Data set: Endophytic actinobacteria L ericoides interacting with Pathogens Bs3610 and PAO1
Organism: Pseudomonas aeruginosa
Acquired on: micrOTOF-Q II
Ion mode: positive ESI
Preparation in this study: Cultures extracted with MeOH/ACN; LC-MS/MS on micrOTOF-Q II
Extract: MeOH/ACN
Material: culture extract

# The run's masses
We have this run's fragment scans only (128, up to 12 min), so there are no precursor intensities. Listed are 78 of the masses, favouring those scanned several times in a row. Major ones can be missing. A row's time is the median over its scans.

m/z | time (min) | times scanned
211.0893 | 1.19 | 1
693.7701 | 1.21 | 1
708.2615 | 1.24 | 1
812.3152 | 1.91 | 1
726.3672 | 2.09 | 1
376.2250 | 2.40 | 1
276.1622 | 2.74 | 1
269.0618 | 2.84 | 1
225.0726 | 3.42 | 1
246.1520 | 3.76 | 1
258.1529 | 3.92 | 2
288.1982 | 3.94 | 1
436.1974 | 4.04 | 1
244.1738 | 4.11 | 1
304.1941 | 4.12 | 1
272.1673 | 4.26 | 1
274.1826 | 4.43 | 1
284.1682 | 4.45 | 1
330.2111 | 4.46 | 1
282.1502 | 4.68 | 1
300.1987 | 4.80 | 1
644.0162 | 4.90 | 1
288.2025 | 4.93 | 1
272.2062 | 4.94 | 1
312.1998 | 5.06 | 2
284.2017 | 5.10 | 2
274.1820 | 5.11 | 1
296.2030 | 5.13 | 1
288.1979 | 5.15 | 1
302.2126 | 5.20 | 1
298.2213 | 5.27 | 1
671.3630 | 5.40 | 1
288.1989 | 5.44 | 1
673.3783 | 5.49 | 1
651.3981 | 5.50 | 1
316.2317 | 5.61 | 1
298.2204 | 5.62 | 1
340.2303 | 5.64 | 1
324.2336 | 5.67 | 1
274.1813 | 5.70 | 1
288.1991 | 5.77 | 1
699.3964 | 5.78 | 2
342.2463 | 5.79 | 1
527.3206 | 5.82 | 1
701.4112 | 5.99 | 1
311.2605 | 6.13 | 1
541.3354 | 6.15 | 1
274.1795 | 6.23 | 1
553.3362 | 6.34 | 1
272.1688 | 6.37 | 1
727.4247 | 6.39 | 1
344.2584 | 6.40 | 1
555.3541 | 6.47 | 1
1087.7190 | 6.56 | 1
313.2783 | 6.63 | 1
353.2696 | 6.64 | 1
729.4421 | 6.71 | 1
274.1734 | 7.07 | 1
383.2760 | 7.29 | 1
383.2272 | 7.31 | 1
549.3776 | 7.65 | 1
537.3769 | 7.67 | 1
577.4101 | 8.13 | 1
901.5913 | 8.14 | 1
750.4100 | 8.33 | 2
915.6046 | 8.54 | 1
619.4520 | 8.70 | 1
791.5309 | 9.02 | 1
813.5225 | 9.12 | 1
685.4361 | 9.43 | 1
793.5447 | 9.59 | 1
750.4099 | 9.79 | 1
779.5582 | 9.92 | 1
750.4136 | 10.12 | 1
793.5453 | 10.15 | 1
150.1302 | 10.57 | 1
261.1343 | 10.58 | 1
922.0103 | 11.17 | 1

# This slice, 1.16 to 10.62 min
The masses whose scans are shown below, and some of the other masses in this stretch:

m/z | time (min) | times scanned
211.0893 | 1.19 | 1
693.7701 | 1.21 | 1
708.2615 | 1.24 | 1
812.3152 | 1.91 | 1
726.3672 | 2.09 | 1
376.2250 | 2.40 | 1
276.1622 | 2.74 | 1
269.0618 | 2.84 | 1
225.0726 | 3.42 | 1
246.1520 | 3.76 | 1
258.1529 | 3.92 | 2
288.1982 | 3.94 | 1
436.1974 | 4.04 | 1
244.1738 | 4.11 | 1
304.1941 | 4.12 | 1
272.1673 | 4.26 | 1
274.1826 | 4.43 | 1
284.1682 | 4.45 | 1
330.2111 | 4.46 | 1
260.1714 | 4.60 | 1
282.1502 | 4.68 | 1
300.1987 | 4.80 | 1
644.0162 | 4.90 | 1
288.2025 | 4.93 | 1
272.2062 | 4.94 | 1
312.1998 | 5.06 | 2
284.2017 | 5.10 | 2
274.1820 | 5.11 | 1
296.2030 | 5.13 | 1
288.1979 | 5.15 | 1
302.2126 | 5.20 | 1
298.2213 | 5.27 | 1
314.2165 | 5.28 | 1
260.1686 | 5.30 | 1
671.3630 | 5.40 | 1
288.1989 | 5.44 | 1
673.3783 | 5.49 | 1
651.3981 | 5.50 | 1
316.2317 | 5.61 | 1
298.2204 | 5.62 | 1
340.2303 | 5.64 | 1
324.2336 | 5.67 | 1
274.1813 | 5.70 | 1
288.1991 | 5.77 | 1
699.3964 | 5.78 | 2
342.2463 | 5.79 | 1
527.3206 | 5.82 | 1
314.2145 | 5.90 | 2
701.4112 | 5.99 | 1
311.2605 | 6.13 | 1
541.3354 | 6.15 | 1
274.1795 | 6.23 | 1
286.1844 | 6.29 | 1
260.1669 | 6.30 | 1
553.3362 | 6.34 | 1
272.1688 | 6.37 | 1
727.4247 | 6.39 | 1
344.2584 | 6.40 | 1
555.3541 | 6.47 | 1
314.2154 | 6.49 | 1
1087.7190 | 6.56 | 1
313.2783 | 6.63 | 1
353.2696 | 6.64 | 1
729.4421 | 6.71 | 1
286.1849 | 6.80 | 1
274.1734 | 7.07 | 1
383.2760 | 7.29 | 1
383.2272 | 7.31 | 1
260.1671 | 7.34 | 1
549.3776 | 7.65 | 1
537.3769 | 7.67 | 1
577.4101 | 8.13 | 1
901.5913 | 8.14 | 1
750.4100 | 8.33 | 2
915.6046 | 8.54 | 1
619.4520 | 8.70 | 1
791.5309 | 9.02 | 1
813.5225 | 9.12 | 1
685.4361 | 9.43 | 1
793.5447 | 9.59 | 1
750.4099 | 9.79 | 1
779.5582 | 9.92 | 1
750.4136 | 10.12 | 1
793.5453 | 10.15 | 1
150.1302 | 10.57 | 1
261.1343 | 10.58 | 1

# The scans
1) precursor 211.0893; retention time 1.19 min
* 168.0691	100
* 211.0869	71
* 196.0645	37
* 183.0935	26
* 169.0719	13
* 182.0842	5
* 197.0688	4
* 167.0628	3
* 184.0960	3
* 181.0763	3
[M+H]+ of C13H10N2O: Pyocyanin, C[n+]1c2ccccc2nc2c([O-])cccc21. Estimated probability 0.90. Likely class: Diazanaphthalenes.
Annotated peaks: 183.0935 C12H11N2+ loss of CO; 211.0869 precursor
Candidates for C13H10N2O [M+H]+, with the chance of each: 0.90 Pyocyanin, C[n+]1c2ccccc2nc2c([O-])cccc21; 0.10 something else

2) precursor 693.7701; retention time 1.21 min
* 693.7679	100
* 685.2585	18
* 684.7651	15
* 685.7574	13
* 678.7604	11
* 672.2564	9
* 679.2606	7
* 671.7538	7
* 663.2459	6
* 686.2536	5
Formula: undetermined. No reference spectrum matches.

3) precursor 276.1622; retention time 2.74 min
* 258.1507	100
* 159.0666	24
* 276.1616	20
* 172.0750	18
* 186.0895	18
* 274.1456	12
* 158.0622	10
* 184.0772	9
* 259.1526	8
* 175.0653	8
Likely formula C16H21NO3 ([M+H]+, ion C16H22NO3+). Estimated probability 0.91.
Annotated peaks: 158.0622 C10H8NO+; 172.0750 C11H10NO+; 258.1507 C16H20NO2+ loss of H2O; 276.1616 precursor

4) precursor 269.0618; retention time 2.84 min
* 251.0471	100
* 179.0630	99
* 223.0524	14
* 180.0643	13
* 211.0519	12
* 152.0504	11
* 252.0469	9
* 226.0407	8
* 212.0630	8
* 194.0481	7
Formula C8H10F2N2O6 ([M+H]+), rings plus double bonds: 4. No structure assigned.
Annotated peaks: 179.0630 C6H9F2N2O2+ loss of C2H2O4; 194.0481 C6H9FNO5+ loss of C2H2FNO; 211.0519 C6H9F2N2O4+ loss of C2H2O2; 223.0524 C7H9F2N2O4+ loss of CH2O2; 251.0471 C8H9F2N2O5+ loss of H2O

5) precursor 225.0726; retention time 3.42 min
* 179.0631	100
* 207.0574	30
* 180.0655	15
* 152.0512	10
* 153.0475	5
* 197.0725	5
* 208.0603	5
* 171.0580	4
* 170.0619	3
Tentative formulas, best first: C10H13N2O2S+ 0.33. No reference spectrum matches.

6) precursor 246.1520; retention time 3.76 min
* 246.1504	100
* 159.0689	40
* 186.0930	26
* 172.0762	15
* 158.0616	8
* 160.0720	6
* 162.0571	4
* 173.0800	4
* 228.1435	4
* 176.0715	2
Likely formula C15H19NO2 ([M+H]+, ion C15H20NO2+). Estimated probability 0.99. Likely class: Quinolines and derivatives.
Annotated peaks: 158.0616 C10H8NO+ loss of C5H12O; 162.0571 C9H8NO2+ loss of C6H12; 172.0762 C11H10NO+ loss of C4H10O; 176.0715 C10H10NO2+ loss of C5H10; 186.0930 C12H12NO+ loss of C3H8O; 246.1504 precursor
Candidates for C15H19NO2 [M+H]+, with the chance of each: 0.47 2-hexyl-1-hydroxyquinolin-4-one, CCCCCCc1cc(=O)c2ccccc2n1O; 0.53 something else

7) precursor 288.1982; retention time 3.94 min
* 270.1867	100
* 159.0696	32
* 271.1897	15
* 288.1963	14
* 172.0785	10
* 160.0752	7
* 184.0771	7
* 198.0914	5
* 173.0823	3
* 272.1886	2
Ion formula C18H26NO2+; adduct and structure open. Estimated probability 1.00. Likely class: Quinolines and derivatives.
Annotated peaks: 172.0785 C11H10NO+; 270.1867 C18H24NO+ loss of H2O; 288.1963 precursor

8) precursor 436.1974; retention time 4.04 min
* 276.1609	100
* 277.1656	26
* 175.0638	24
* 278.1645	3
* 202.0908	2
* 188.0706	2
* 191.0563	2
Tentative formulas, best first: C22H30NO8+ 0.48. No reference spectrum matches.

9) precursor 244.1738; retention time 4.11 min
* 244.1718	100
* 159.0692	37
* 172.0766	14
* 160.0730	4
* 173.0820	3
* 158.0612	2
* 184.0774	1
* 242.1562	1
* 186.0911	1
[M+H]+ of C16H21NO: HHQ, CCCCCCCc1cc(=O)c2ccccc2[nH]1. Estimated probability 0.92. Likely class: Quinolines and derivatives.
Annotated peaks: 158.0612 C10H8NO+ loss of C6H14; 172.0766 C11H10NO+ loss of C5H12; 244.1718 precursor
Candidates for C16H21NO [M+H]+, with the chance of each: 0.92 HHQ, CCCCCCCc1cc(=O)c2ccccc2[nH]1; 0.08 something else

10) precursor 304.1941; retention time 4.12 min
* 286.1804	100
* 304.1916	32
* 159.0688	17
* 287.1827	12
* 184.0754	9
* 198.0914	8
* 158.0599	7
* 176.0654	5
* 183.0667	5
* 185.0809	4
Tentative formulas, best first: C18H26NO3+ 0.82. If right, neutral C18H25NO3, [M+H]+. If C18H26NO3+: peaks explained: 286.1804 C18H24NO2+, 158.0599 C10H8NO+. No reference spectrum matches.

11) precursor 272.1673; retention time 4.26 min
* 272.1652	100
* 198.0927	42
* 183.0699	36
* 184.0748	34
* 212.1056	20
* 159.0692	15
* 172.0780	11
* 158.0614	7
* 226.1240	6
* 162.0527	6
Formula C17H21NO2 ([M+H]+), rings plus double bonds: 8. No structure assigned.
Annotated peaks: 158.0614 C10H8NO+; 172.0780 C11H10NO+; 184.0748 C12H10NO+ loss of C5H12O; 198.0927 C13H12NO+ loss of C4H10O; 212.1056 C14H14NO+ loss of C3H8O; 226.1240 C15H16NO+ loss of C2H6O; 272.1652 precursor

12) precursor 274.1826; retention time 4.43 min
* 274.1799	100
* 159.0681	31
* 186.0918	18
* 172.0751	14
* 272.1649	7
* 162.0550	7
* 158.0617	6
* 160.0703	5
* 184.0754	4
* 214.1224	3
Likely formula C17H23NO2 ([M+H]+, ion C17H24NO2+). Estimated probability 0.96. Likely class: Quinolines and derivatives.
Annotated peaks: 158.0617 C10H8NO+; 162.0550 C9H8NO2+; 172.0751 C11H10NO+; 186.0918 C12H12NO+ loss of C5H12O; 214.1224 C14H16NO+ loss of C3H8O; 274.1799 precursor
Candidates for C17H23NO2 [M+H]+, with the chance of each: 0.48 2-n-octyl-4-hydroxyquinoline N-oxide, CCCCCCCCc1cc(O)c2ccccc2[n+]1[O-]; 0.05 2-heptyl-1-methoxy-4(1H)-quinolinone, CCCCCCCc1cc(=O)c2ccccc2n1OC; 0.47 something else

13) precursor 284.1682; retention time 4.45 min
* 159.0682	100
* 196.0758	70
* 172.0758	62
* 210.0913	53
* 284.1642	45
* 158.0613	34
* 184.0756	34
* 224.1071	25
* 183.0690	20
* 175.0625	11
Tentative formulas, best first: C18H22NO2+ 0.75. If right, neutral C18H21NO2, [M+H]+. If C18H22NO2+: fragment formulas: 224.1071 C15H14NO+, 210.0913 C14H12NO+, 196.0758 C13H10NO+, 184.0756 C12H10NO+, 172.0758 C11H10NO+, 158.0613 C10H8NO+. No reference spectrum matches.

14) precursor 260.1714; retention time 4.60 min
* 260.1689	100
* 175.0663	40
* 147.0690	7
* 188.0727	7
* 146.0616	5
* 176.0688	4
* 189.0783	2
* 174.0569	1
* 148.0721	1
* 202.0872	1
Tentative formulas, best first: C13H26NO2S+ 0.19. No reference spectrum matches.

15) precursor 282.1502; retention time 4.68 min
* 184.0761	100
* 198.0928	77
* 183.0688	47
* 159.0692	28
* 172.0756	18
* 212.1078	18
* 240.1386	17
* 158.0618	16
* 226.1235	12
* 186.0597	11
Neutral losses: C2H2O to 240.1386. Tentative formulas, best first: C18H20NO2+ 0.88. If right, neutral C18H19NO2, [M+H]+. If C18H20NO2+: peaks explained: 240.1386 C16H18NO+, 226.1235 C15H16NO+, 212.1078 C14H14NO+, 198.0928 C13H12NO+, 184.0761 C12H10NO+, 172.0756 C11H10NO+, 158.0618 C10H8NO+. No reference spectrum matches.

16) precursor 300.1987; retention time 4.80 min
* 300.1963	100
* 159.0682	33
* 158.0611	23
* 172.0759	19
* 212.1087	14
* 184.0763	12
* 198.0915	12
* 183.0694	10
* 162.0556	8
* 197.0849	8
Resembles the [M+H]+ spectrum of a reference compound (CCCCCC=CCc1c(C)c(O)c2ccccc2[n+]1[O-], m/z 286.1802); the precursor differs by +CH2. Formula C19H25NO2, [M+H]+. Most simply one more CH2 (methylated form or homolog), position undetermined. The scaffold is a hypothesis.
Annotated peaks: 158.0611 C10H8NO+; 162.0556 C9H8NO2+; 172.0759 C11H10NO+; 184.0763 C12H10NO+; 198.0915 C13H12NO+; 212.1087 C14H14NO+ loss of C5H12O; 300.1963 precursor

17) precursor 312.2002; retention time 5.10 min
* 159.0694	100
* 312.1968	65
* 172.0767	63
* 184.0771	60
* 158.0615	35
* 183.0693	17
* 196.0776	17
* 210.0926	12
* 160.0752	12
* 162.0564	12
Tentative formulas, best first: C20H26NO2+ 0.65. If right, neutral C20H25NO2, [M+H]+. If C20H26NO2+: fragment formulas: 210.0926 C14H12NO+, 196.0776 C13H10NO+, 184.0771 C12H10NO+, 172.0767 C11H10NO+, 162.0564 C9H8NO2+, 158.0615 C10H8NO+. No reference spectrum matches.

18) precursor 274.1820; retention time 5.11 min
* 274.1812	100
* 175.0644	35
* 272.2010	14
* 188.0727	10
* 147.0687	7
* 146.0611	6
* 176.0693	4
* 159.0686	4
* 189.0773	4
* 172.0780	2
Likely formula C17H23NO2 ([M+H]+, ion C17H24NO2+). Estimated probability 0.99.
Annotated peaks: 146.0611 C9H8NO+; 172.0780 C11H10NO+; 188.0727 C11H10NO2+ loss of C6H14; 274.1812 precursor
Candidates for C17H23NO2 [M+H]+, with the chance of each: 0.11 1-hydroxy-2-octylquinolin-4-one, CCCCCCCCc1cc(=O)c2ccccc2n1O; 0.11 3-hydroxy-2-octyl-1H-quinolin-4-one, CCCCCCCCc1nc2ccccc2c(O)c1O (in silico); 0.07 2-heptyl-1-methoxy-4(1H)-quinolinone, CCCCCCCc1cc(=O)c2ccccc2n1OC; 0.03 CCCCCCCc1[nH]c2ccccc2c(=O)c1OC (in silico); 0.68 something else

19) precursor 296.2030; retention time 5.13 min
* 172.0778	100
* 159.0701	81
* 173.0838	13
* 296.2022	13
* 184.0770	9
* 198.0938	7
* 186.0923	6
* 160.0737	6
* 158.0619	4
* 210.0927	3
Ion formula C20H26NO+; adduct and structure open. Estimated probability 0.99. Likely class: Quinolines and derivatives.
Annotated peaks: 172.0778 C11H10NO+; 184.0770 C12H10NO+; 186.0923 C12H12NO+; 198.0938 C13H12NO+ loss of C7H14; 296.2022 precursor

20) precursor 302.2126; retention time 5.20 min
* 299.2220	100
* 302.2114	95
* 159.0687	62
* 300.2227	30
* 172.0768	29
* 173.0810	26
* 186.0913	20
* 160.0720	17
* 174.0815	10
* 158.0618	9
Likely formula C19H27NO2 ([M+H]+, ion C19H28NO2+).

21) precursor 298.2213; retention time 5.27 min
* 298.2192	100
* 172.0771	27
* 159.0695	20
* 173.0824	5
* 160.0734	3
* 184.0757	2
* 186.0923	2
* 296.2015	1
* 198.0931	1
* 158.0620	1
Tentatively CCCCCCCCC=CCc1cc(=O)c2ccccc2[nH]1 or a related isomer (C20H27NO, [M+H]+). Estimated probability 0.53. Likely class: Quinolines and derivatives.
Annotated peaks: 172.0771 C11H10NO+; 184.0757 C12H10NO+; 186.0923 C12H12NO+; 198.0931 C13H12NO+; 298.2192 precursor

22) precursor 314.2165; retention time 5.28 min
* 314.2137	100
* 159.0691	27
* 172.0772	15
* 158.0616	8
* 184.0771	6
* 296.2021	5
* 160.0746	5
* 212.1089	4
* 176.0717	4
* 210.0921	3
Likely formula C20H27NO2 ([M+H]+, ion C20H28NO2+). Estimated probability 0.92. Likely class: Quinolines and derivatives.
Annotated peaks: 158.0616 C10H8NO+; 172.0772 C11H10NO+; 176.0717 C10H10NO2+; 184.0771 C12H10NO+; 212.1089 C14H14NO+; 296.2021 C20H26NO+ loss of H2O; 314.2137 precursor

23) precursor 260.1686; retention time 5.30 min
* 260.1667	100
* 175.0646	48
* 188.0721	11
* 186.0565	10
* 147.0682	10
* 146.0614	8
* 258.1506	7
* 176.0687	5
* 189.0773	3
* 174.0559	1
Likely formula C16H21NO2 ([M+H]+, ion C16H22NO2+). Estimated probability 0.79.
Annotated peaks: 146.0614 C9H8NO+; 188.0721 C11H10NO2+ loss of C5H12; 260.1667 precursor
Candidates for C16H21NO2 [M+H]+, with the chance of each: 0.20 2-heptyl-3-hydroxy-4(1H)-Quinolone, CCCCCCCc1nc2ccccc2c(O)c1O; 0.80 something else

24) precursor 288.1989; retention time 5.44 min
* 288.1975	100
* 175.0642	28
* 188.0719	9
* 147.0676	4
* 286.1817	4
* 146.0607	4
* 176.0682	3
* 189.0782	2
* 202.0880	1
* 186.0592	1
Ion formula C18H26NO2+; adduct and structure open. Estimated probability 1.00.
Annotated peaks: 146.0607 C9H8NO+; 188.0719 C11H10NO2+; 288.1975 precursor

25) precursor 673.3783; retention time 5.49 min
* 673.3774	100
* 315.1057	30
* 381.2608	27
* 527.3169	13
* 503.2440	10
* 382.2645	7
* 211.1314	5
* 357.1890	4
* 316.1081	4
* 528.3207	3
Tentatively Rha-Rha-C10-C10, CCCCCCCC(CC(=O)O)OC(=O)CC(CCCCCCC)OC1OC(C)C(O)C(O)C1OC1OC(C)C(O)C(O)C1O or a related isomer (C32H58O13, [M+Na]+). Estimated probability 0.67. Likely class: Fatty Acyls.
Annotated peaks: 211.1314 C10H20NaO3+; 381.2608 C20H38NaO5+; 503.2440 C22H40NaO11+; 527.3169 C26H48NaO9+; 673.3774 precursor

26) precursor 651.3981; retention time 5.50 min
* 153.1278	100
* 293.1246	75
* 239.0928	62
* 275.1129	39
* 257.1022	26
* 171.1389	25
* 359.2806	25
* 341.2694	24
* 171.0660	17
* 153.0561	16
Comes out with scan 25, and the two masses fit one molecule, C32H58O13, as [M+Na]+ there and [M+H]+ here. That would make the ion C32H59O13+.
Annotated peaks: 153.0561 C8H9O3+; 153.1278 C10H17O+; 171.0660 C8H11O4+; 171.1389 C10H19O2+; 239.0928 C12H15O5+; 257.1022 C12H17O6+; 275.1129 C12H19O7+; 293.1246 C12H21O8+; 341.2694 C20H37O4+; 359.2806 C20H39O5+
Candidates for C32H58O13 [M+H]+, with the chance of each: 0.49 Rha-Rha-C10-C10, CCCCCCCC(CC(=O)O)OC(=O)CC(CCCCCCC)OC1OC(C)C(O)C(O)C1OC1OC(C)C(O)C(O)C1O; 0.08 CCCCCCCC(CC(=O)O)OC(=O)CC(CCCCCCC)OC1OC(C)C(O)C(OC2OC(C)C(O)C(O)C2O)C1O; 0.43 something else

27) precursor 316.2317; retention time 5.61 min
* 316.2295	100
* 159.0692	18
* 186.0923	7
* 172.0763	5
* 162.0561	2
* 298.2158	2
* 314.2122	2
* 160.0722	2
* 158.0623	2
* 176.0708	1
Likely formula C20H29NO2 ([M+H]+, ion C20H30NO2+). Estimated probability 0.98. Likely class: Quinolines and derivatives.
Annotated peaks: 158.0623 C10H8NO+; 162.0561 C9H8NO2+; 172.0763 C11H10NO+; 176.0708 C10H10NO2+; 186.0923 C12H12NO+; 298.2158 C20H28NO+ loss of H2O; 316.2295 precursor
Candidates for C20H29NO2 [M+H]+, with the chance of each: 0.47 1-hydroxy-2-undecylquinolin-4-one, CCCCCCCCCCCc1cc(=O)c2ccccc2n1O; 0.53 something else

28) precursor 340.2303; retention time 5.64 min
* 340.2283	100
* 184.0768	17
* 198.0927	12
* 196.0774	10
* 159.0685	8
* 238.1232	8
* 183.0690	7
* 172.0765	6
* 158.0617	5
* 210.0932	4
Tentative formulas, best first: C22H30NO2+ 0.88. If right, neutral C22H29NO2, [M+H]+. If C22H30NO2+: assigned product ions: 238.1232 C16H16NO+, 210.0932 C14H12NO+, 198.0927 C13H12NO+, 196.0774 C13H10NO+, 184.0768 C12H10NO+, 172.0765 C11H10NO+, 158.0617 C10H8NO+. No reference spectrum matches. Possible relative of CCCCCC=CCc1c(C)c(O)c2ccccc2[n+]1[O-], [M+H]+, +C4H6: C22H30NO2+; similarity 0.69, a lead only.

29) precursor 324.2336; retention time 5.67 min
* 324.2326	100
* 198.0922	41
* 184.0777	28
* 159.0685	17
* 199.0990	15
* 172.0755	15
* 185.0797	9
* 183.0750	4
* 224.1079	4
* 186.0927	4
Ion formula C22H30NO+; adduct and structure open. Estimated probability 1.00. Likely class: Quinolines and derivatives.
Annotated peaks: 172.0755 C11H10NO+; 184.0777 C12H10NO+; 186.0927 C12H12NO+; 198.0922 C13H12NO+; 224.1079 C15H14NO+; 324.2326 precursor

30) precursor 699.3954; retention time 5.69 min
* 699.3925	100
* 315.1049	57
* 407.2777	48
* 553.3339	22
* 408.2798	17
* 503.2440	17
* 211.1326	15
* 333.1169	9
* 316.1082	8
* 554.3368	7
Likely formula C34H60O13 ([M+Na]+, ion C34H60NaO13+). Estimated probability 0.99. Likely class: Fatty Acyls.
Annotated peaks: 503.2440 C22H40NaO11+; 553.3339 C28H50NaO9+; 699.3925 precursor
Candidates for C34H60O13 [M+Na]+, with the chance of each: 0.12 CCCCCCCC=CC(CC(=O)O)OC(=O)CC(CCCCCCC)OC1OC(C)C(O)C(O)C1OC1OC(C)C(O)C(O)C1O (in silico); 0.88 something else

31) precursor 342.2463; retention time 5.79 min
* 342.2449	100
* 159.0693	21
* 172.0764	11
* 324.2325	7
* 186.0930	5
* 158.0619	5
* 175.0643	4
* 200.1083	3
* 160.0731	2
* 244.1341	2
Likely formula C22H31NO2 ([M+H]+, ion C22H32NO2+). Estimated probability 0.98. Likely class: Quinolines and derivatives.
Annotated peaks: 158.0619 C10H8NO+; 172.0764 C11H10NO+; 186.0930 C12H12NO+; 200.1083 C13H14NO+; 244.1341 C15H18NO2+ loss of C7H14; 324.2325 C22H30NO+ loss of H2O; 342.2449 precursor

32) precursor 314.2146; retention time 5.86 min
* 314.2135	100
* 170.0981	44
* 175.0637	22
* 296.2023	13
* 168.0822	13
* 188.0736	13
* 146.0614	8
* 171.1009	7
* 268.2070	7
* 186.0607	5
Likely formula C20H27NO2 ([M+H]+, ion C20H28NO2+). Estimated probability 0.77.
Annotated peaks: 146.0614 C9H8NO+; 168.0822 C12H10N+; 170.0981 C12H12N+; 188.0736 C11H10NO2+; 268.2070 C19H26N+ loss of CH2O2; 296.2023 C20H26NO+ loss of H2O; 314.2135 precursor
Candidates for C20H27NO2 [M+H]+, with the chance of each: 0.41 1-hydroxy-2-[(Z)-undec-4-enyl]quinolin-4-one, CCCCCCC=CCCCc1cc(=O)c2ccccc2n1O; 0.59 something else

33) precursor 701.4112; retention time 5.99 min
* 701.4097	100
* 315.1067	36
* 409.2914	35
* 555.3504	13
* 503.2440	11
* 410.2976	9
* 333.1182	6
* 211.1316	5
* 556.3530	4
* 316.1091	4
Tentatively CCCCCCCCCC(CC(=O)O)OC(=O)CC(CCCCCCC)OC1OC(C)C(O)C(O)C1OC1OC(C)C(O)C(O)C1O or a related isomer (C34H62O13, [M+Na]+). Estimated probability 0.52.
Annotated peaks: 409.2914 C22H42NaO5+; 503.2440 C22H40NaO11+; 555.3504 C28H52NaO9+; 701.4097 precursor
Candidates for C34H62O13 [M+Na]+, with the chance of each: 0.38 CCCCCCCCCC(CC(=O)O)OC(=O)CC(CCCCCCC)OC1OC(C)C(O)C(O)C1OC1OC(C)C(O)C(O)C1O; 0.62 something else

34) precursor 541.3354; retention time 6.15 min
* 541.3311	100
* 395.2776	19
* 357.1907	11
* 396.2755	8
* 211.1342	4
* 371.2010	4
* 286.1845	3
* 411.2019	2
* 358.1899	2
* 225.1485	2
Likely formula C27H50O9 ([M+Na]+, ion C27H50NaO9+). Estimated probability 0.97. Likely class: Fatty Acyls.
Annotated peaks: 211.1342 C12H19O3+; 395.2776 C21H40NaO5+; 411.2019 C19H32NaO8+; 541.3311 precursor
Candidates for C27H50O9 [M+Na]+, with the chance of each: 0.07 CCCCCCCCC(CC(=O)OC(CCCCCCC)CC(=O)O)OC1OC(C)C(O)C(O)C1O; 0.06 CCCCCCCCC(CC(=O)O)OC(=O)CC(CCCCCCC)OC1OC(C)C(O)C(O)C1O (in silico); 0.87 something else

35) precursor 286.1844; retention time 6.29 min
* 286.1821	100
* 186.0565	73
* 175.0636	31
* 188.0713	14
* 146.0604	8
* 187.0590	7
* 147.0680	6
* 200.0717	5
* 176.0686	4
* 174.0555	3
Likely formula C18H23NO2 ([M+H]+, ion C18H24NO2+). Estimated probability 0.97.
Annotated peaks: 146.0604 C9H8NO+; 174.0555 C10H8NO2+; 186.0565 C11H8NO2+; 188.0713 C11H10NO2+ loss of C7H14; 200.0717 C12H10NO2+ loss of C6H14; 286.1821 precursor

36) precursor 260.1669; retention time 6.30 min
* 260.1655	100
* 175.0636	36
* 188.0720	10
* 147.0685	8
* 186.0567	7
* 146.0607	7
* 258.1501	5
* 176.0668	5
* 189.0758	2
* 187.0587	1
Likely formula C16H21NO2 ([M+H]+, ion C16H22NO2+). Estimated probability 0.79.
Annotated peaks: 146.0607 C9H8NO+; 188.0720 C11H10NO2+ loss of C5H12; 260.1655 precursor
Candidates for C16H21NO2 [M+H]+, with the chance of each: 0.20 2-heptyl-3-hydroxy-4(1H)-Quinolone, CCCCCCCc1nc2ccccc2c(O)c1O; 0.80 something else

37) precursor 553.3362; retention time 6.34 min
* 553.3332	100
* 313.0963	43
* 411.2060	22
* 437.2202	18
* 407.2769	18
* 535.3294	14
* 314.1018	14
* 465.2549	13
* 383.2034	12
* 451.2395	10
Neutral losses: H2O to 535.3294, C6H10O4 to 407.2769. Formula: undetermined. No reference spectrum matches.

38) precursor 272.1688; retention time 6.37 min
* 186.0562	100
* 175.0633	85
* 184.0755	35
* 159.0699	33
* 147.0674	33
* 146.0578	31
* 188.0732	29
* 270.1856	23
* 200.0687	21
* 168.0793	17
Tentative formulas, best first: C17H22NO2+ 0.24. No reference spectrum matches.

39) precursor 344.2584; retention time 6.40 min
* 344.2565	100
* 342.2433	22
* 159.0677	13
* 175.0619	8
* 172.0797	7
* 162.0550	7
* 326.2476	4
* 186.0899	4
Likely formula C22H33NO2 ([M+H]+, ion C22H34NO2+). Estimated probability 0.96. Likely class: Quinolines and derivatives.
Annotated peaks: 162.0550 C9H8NO2+; 326.2476 C22H32NO+ loss of H2O; 344.2565 precursor
Candidates for C22H33NO2 [M+H]+, with the chance of each: 0.40 1-hydroxy-2-tridecylquinolin-4-one, CCCCCCCCCCCCCc1cc(=O)c2ccccc2n1O; 0.05 2-dodecyl-1-hydroxy-3-methylquinolin-4-one, CCCCCCCCCCCCc1c(C)c(=O)c2ccccc2n1O; 0.04 3-dodecyl-1-hydroxy-2-methylquinolin-4-one, CCCCCCCCCCCCc1c(C)n(O)c2ccccc2c1=O; 0.51 something else

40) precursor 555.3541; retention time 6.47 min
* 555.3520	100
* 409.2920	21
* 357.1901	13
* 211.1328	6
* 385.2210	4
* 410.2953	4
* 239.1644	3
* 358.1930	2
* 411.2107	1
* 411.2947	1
Tentatively CCCCCCCCCC(CC(=O)O)OC(=O)CC(CCCCCCC)OC1OC(C)C(O)C(O)C1O or a related isomer (C28H52O9, [M+Na]+). Estimated probability 0.52.
Annotated peaks: 409.2920 C22H42NaO5+; 555.3520 precursor
Candidates for C28H52O9 [M+Na]+, with the chance of each: 0.40 CCCCCCCCCC(CC(=O)O)OC(=O)CC(CCCCCCC)OC1OC(C)C(O)C(O)C1O; 0.15 CCCCCCCCCC(CC(=O)OC(CCCCCCC)CC(=O)O)OC1OC(C)C(O)C(O)C1O; 0.45 something else

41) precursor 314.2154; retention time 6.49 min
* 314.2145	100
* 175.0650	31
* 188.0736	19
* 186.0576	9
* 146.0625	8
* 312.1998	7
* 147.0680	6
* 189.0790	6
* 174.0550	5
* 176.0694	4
Likely formula C20H27NO2 ([M+H]+, ion C20H28NO2+). Estimated probability 0.86. Likely class: Quinolines and derivatives.
Annotated peaks: 146.0625 C9H8NO+; 174.0550 C10H8NO2+; 186.0576 C11H8NO2+; 188.0736 C11H10NO2+; 314.2145 precursor
Candidates for C20H27NO2 [M+H]+, with the chance of each: 0.27 1-hydroxy-2-[(Z)-undec-4-enyl]quinolin-4-one, CCCCCCC=CCCCc1cc(=O)c2ccccc2n1O; 0.04 1-methoxy-3-methyl-2-[(E)-non-2-enyl]quinolin-4-one, CCCCCCC=CCc1c(C)c(=O)c2ccccc2n1OC; 0.69 something else

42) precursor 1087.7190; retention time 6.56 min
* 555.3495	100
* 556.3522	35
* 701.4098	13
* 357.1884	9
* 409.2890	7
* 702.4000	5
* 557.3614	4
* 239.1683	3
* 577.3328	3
Elutes with scan 40, and together they fit one molecule, C28H52O9, as [M+Na]+ there and [2M+Na]+ here. The ion is then C56H104NaO18+.

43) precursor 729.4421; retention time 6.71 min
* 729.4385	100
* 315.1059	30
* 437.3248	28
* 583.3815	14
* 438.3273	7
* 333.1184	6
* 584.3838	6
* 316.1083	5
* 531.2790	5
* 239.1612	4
Likely formula C36H66O13 ([M+Na]+, ion C36H66NaO13+). Estimated probability 0.93. Likely class: Fatty Acyls.
Annotated peaks: 239.1612 C12H24NaO3+; 583.3815 C30H56NaO9+; 729.4385 precursor
Candidates for C36H66O13 [M+Na]+, with the chance of each: 0.19 CCCCCCCCCCCC(CC(=O)OC(CCCCCCC)CC(=O)O)OC1OC(C)C(O)C(O)C1OC1OC(C)C(O)C(O)C1O (in silico); 0.81 something else

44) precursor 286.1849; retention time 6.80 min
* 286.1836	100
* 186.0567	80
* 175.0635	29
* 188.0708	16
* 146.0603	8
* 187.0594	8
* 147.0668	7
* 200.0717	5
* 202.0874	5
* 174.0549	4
Likely formula C18H23NO2 ([M+H]+, ion C18H24NO2+). Estimated probability 0.97.
Annotated peaks: 146.0603 C9H8NO+; 174.0549 C10H8NO2+; 186.0567 C11H8NO2+; 188.0708 C11H10NO2+ loss of C7H14; 200.0717 C12H10NO2+ loss of C6H14; 202.0874 C12H12NO2+ loss of C6H12; 286.1836 precursor

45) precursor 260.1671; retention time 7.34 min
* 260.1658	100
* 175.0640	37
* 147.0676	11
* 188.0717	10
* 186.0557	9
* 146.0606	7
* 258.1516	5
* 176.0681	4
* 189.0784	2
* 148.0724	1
Likely formula C16H21NO2 ([M+H]+, ion C16H22NO2+). Estimated probability 0.79.
Annotated peaks: 146.0606 C9H8NO+; 188.0717 C11H10NO2+ loss of C5H12; 260.1658 precursor
Candidates for C16H21NO2 [M+H]+, with the chance of each: 0.20 2-heptyl-3-hydroxy-4(1H)-Quinolone, CCCCCCCc1nc2ccccc2c(O)c1O; 0.80 something else

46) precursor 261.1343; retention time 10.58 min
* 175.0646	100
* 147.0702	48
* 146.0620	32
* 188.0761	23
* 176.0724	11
Tentative formulas, best first: C13H17N4O2+ 0.33. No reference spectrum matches.

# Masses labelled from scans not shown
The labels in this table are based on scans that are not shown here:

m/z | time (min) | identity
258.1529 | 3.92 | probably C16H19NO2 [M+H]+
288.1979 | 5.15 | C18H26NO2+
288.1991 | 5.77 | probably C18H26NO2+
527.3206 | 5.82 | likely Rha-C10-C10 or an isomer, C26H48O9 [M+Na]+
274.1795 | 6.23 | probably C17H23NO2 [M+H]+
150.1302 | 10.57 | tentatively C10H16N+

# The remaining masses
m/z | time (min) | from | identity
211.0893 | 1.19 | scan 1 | Pyocyanin, C13H10N2O [M+H]+
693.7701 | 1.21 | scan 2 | unassigned
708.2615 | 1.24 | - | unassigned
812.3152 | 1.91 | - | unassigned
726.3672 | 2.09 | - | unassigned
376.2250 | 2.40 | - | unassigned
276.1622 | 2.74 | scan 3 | probably C16H21NO3 [M+H]+
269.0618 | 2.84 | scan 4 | probably C8H10F2N2O6 [M+H]+
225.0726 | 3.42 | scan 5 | unassigned
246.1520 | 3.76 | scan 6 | probably C15H19NO2 [M+H]+
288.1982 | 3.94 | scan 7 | C18H26NO2+
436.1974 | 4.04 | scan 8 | unassigned
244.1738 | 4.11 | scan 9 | HHQ, C16H21NO [M+H]+
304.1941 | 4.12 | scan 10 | unassigned
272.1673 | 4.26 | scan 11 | probably C17H21NO2 [M+H]+
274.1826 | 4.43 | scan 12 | probably C17H23NO2 [M+H]+
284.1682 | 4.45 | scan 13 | unassigned
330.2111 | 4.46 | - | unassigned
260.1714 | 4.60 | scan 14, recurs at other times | unassigned (perhaps background, or a peak's tail)
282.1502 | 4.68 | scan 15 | unassigned
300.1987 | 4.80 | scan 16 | probably C19H25NO2 [M+H]+
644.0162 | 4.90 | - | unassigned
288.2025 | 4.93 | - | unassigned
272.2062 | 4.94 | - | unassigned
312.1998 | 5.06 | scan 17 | unassigned
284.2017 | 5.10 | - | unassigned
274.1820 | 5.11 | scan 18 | probably C17H23NO2 [M+H]+
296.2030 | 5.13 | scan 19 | C20H26NO+
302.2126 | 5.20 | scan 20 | probably C19H27NO2 [M+H]+
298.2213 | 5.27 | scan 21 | tentatively CCCCCCCCC=CCc1cc(=O)c2ccccc2[nH]1 or an isomer, C20H27NO [M+H]+
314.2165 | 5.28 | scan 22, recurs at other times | probably C20H27NO2 [M+H]+ (perhaps background, or a peak's tail)
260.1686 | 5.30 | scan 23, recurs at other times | probably C16H21NO2 [M+H]+ (perhaps background, or a peak's tail)
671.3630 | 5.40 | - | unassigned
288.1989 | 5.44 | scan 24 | C18H26NO2+
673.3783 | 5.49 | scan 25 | tentatively Rha-Rha-C10-C10 or an isomer, C32H58O13 [M+Na]+
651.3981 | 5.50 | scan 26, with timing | probably [M+H]+ of the molecule that gives 673.3783 (tentatively Rha-Rha-C10-C10 or an isomer)
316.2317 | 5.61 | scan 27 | probably C20H29NO2 [M+H]+
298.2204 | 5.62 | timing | probably [M+H-H2O]+ of the molecule that gives 316.2317 (C20H29NO2)
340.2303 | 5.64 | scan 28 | unassigned
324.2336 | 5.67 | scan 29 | C22H30NO+
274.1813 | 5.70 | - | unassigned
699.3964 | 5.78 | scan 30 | probably C34H60O13 [M+Na]+
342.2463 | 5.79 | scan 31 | probably C22H31NO2 [M+H]+
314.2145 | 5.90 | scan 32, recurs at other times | probably C20H27NO2 [M+H]+ (perhaps background, or a peak's tail)
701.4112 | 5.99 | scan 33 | tentatively CCCCCCCCCC(CC(=O)O)OC(=O)CC(CCCCCCC)OC1OC(C)C(O)C(O)C1OC1OC(C)C(O)C(O)C1O or an isomer, C34H62O13 [M+Na]+
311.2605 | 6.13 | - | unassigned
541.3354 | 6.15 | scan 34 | probably C27H50O9 [M+Na]+
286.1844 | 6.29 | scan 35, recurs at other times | probably C18H23NO2 [M+H]+ (perhaps background, or a peak's tail)
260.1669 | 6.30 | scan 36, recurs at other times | probably C16H21NO2 [M+H]+ (perhaps background, or a peak's tail)
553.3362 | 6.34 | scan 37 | unassigned
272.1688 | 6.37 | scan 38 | unassigned
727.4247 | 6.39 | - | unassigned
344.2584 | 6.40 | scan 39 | probably C22H33NO2 [M+H]+
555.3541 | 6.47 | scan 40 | tentatively CCCCCCCCCC(CC(=O)O)OC(=O)CC(CCCCCCC)OC1OC(C)C(O)C(O)C1O or an isomer, C28H52O9 [M+Na]+
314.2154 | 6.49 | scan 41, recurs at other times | probably C20H27NO2 [M+H]+ (perhaps background, or a peak's tail)
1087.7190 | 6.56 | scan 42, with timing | probably [2M+Na]+ of the molecule that gives 555.3541 (C28H52O9)
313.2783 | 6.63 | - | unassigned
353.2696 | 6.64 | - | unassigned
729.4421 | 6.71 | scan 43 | probably C36H66O13 [M+Na]+
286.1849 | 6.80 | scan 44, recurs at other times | probably C18H23NO2 [M+H]+ (perhaps background, or a peak's tail)
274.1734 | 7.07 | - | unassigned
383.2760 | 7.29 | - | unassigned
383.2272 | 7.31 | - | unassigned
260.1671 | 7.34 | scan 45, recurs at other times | probably C16H21NO2 [M+H]+ (perhaps background, or a peak's tail)
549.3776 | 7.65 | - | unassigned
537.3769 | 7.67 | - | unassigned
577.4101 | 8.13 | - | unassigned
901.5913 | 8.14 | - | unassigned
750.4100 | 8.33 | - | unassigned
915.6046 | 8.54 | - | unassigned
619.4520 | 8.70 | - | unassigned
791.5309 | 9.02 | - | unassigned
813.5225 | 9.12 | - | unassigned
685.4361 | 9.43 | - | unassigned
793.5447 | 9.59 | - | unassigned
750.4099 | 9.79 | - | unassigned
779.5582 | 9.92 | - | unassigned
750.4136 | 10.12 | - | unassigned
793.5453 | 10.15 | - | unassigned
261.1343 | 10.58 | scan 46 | unassigned
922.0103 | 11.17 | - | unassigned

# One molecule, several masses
- At 5.49 min, 2 masses probably come from one molecule, tentatively Rha-Rha-C10-C10 or an isomer (C32H58O13): 673.3783 [M+Na]+ and 651.3981 [M+H]+.
- At 5.61 min, 2 masses probably come from one molecule, C20H29NO2: 316.2317 [M+H]+ and 298.2204 [M+H-H2O]+.
- At 6.47 min, 2 masses probably come from one molecule, tentatively CCCCCCCCCC(CC(=O)O)OC(=O)CC(CCCCCCC)OC1OC(C)C(O)C(O)C1O or an isomer (C28H52O9): 555.3541 [M+Na]+ and 1087.7190 [2M+Na]+.